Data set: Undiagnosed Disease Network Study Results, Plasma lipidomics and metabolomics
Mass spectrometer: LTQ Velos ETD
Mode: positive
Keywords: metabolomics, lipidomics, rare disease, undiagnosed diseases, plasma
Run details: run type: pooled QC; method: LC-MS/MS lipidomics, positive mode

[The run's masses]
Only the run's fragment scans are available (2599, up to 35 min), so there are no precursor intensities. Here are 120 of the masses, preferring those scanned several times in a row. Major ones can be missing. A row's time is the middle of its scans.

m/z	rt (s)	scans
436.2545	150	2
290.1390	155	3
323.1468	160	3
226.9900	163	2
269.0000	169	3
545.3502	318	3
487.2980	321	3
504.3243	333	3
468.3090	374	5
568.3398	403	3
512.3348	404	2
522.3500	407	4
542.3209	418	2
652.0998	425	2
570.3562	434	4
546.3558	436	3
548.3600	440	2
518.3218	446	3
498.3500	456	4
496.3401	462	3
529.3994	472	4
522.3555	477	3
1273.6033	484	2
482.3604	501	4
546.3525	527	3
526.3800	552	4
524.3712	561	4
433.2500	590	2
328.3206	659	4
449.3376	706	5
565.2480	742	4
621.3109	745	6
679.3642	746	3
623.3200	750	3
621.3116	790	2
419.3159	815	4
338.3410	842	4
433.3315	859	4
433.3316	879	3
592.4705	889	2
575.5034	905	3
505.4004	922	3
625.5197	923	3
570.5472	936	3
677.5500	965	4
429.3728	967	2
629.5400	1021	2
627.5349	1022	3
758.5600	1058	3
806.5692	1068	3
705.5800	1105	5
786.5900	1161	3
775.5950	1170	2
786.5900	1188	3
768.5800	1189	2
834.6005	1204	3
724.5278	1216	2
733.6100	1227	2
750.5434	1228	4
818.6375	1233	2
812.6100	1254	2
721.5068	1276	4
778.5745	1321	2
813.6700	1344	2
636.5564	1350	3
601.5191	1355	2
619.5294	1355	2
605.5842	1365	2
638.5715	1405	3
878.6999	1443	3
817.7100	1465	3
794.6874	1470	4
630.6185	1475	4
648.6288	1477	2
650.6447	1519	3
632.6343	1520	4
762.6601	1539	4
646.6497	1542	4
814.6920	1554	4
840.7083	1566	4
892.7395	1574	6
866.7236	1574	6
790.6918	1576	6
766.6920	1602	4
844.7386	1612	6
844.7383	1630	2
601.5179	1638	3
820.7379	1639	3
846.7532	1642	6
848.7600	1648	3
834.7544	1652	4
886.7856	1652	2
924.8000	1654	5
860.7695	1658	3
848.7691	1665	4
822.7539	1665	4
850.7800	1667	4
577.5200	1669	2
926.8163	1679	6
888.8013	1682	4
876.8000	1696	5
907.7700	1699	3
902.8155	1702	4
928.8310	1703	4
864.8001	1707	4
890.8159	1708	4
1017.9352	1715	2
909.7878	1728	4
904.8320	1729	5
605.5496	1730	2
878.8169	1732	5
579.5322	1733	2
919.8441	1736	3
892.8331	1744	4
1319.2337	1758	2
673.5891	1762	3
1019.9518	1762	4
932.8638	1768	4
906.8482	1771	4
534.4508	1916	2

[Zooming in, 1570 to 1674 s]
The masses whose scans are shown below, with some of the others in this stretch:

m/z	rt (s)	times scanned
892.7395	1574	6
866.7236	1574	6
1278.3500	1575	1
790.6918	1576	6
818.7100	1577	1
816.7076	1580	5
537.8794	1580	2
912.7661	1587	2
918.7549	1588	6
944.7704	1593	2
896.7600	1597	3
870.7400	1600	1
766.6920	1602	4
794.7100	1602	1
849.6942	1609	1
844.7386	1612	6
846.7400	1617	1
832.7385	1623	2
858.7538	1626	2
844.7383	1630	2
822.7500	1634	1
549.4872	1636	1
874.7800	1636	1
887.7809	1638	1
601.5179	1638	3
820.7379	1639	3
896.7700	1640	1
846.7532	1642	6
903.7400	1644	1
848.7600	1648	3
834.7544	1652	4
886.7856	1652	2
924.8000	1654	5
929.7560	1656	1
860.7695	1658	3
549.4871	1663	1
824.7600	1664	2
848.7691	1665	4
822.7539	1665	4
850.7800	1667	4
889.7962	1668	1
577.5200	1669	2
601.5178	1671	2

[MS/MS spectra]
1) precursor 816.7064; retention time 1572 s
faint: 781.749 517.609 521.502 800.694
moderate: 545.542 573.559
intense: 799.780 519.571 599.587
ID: Tentative composition C51H94NO6+. A better scan would help confirm this. (p = 0.77)

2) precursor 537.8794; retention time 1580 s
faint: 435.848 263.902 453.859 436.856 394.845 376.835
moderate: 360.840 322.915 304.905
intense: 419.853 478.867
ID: Reads as inorganic or metal-containing ion. (p = 0.80)

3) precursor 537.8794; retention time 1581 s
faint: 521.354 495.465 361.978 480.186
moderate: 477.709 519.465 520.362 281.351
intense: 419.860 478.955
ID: Reads as inorganic or metal-containing ion. (p = 0.80)

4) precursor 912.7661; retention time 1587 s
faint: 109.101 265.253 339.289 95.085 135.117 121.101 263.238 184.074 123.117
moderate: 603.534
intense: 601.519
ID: Tentative composition C57H102NO7+.

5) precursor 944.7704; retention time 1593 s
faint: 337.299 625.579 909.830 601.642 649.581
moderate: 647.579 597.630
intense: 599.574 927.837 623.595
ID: Tentative composition C61H102NO6+.

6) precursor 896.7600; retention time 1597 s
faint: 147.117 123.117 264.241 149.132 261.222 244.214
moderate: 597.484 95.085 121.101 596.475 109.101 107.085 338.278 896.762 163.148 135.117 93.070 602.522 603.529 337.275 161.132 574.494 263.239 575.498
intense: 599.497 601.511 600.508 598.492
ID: Tentative composition C57H100NO6+. What was isolated is the M+2 isotope of that ion.

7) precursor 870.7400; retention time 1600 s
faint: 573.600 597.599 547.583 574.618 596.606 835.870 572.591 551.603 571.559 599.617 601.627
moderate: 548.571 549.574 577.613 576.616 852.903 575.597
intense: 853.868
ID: Tentative composition C55H98NO6+. What was isolated is the M+2 isotope of that ion.

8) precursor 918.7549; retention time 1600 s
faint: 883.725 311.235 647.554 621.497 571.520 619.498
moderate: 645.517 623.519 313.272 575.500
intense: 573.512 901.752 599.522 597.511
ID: Tentative composition C59H100NO6+. (p = 0.72)

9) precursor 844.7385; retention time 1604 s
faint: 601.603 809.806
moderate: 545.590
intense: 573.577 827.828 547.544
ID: Ion formula C53H98NO6+; adduct and structure open. A better scan would help confirm this.

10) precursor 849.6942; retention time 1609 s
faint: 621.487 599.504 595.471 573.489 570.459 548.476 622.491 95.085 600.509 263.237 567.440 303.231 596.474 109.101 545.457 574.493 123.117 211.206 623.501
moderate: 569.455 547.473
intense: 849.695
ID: Tentative composition C53H94NaO6+.

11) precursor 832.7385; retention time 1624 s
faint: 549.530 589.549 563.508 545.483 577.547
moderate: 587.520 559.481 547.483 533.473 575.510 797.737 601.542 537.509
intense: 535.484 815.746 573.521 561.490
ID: Ion formula C52H98NO6+; adduct and structure open. A better scan would help confirm this.

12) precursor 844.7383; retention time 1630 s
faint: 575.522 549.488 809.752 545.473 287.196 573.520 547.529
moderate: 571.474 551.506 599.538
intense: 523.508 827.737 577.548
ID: Ion formula C53H98NO6+; adduct and structure open. (p = 1.00) Class: Glycerolipids.

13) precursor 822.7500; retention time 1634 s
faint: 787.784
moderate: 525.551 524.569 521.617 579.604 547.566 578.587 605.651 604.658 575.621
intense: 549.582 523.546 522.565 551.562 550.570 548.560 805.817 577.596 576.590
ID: Tentative composition C51H100NO6+. A better scan would help confirm this.

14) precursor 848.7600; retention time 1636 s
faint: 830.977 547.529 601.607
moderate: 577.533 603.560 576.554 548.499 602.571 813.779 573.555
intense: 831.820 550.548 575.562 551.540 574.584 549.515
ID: Tentative composition C53H100NO6+. What was isolated is the M+2 isotope of that ion.

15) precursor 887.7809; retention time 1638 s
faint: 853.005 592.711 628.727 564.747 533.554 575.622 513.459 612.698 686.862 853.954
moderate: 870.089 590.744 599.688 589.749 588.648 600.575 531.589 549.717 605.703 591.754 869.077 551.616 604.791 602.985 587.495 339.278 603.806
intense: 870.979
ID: Tentative composition C55H103N2O6+. This ion alone may not settle the call.

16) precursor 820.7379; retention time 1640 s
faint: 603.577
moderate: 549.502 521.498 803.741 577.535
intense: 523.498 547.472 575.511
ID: Ion formula C51H98NO6+; adduct and structure open. (p = 1.00) Class: Glycerolipids.

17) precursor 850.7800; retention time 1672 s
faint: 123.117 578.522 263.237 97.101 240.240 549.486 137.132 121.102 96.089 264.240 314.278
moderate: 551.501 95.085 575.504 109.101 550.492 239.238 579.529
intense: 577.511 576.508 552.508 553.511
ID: Ion formula C53H102NO6+; adduct and structure open. What was isolated is the M+2 isotope of that ion.

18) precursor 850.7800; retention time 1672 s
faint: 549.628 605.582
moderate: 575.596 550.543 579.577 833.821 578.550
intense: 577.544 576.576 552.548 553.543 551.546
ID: Tentative composition C53H102NO6+. What was isolated is the M+2 isotope of that ion. (p = 0.65)

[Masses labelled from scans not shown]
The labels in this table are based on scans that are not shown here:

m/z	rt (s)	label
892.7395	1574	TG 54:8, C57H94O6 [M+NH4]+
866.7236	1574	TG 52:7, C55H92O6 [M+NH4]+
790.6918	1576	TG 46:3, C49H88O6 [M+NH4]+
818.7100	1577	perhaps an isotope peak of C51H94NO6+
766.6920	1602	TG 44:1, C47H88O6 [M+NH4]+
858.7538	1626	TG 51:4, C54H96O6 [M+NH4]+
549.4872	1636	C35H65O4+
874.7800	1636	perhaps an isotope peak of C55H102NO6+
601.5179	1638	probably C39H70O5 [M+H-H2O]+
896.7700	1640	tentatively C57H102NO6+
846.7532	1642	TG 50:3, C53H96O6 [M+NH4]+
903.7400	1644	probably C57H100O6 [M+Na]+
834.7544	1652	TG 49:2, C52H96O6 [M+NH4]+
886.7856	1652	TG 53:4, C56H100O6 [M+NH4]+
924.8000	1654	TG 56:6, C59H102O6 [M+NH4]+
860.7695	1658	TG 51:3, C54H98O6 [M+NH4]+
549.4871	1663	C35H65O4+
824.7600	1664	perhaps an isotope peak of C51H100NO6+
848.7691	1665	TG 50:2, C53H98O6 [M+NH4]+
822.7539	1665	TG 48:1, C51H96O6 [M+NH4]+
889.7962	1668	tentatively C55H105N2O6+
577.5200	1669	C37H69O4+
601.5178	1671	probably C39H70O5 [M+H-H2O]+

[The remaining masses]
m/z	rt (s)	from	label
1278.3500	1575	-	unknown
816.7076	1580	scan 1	tentatively C51H94NO6+
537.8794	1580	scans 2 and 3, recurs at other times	probably an inorganic or metal-containing ion (perhaps background, or a peak's tail)
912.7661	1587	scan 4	tentatively C57H102NO7+
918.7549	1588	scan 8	tentatively C59H100NO6+
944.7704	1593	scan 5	tentatively C61H102NO6+
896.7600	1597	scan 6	perhaps an isotope peak of C57H100NO6+
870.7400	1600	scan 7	perhaps an isotope peak of C55H98NO6+
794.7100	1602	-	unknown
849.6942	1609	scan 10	tentatively C53H94NaO6+
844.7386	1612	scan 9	probably C53H98NO6+
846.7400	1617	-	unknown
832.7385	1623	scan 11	probably C52H98NO6+
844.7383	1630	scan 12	C53H98NO6+
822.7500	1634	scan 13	tentatively C51H100NO6+
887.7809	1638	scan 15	tentatively C55H103N2O6+
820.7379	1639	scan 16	C51H98NO6+
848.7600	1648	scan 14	perhaps an isotope peak of C53H100NO6+
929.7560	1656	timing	probably [M+Na]+ of the molecule that gives 924.8000 (TG 56:6)
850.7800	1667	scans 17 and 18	perhaps an isotope peak of C53H102NO6+

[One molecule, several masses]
- At 1654 s, 2 masses probably come from one molecule, TG 56:6 (C59H102O6): 924.8000 [M+NH4]+ and 929.7560 [M+Na]+.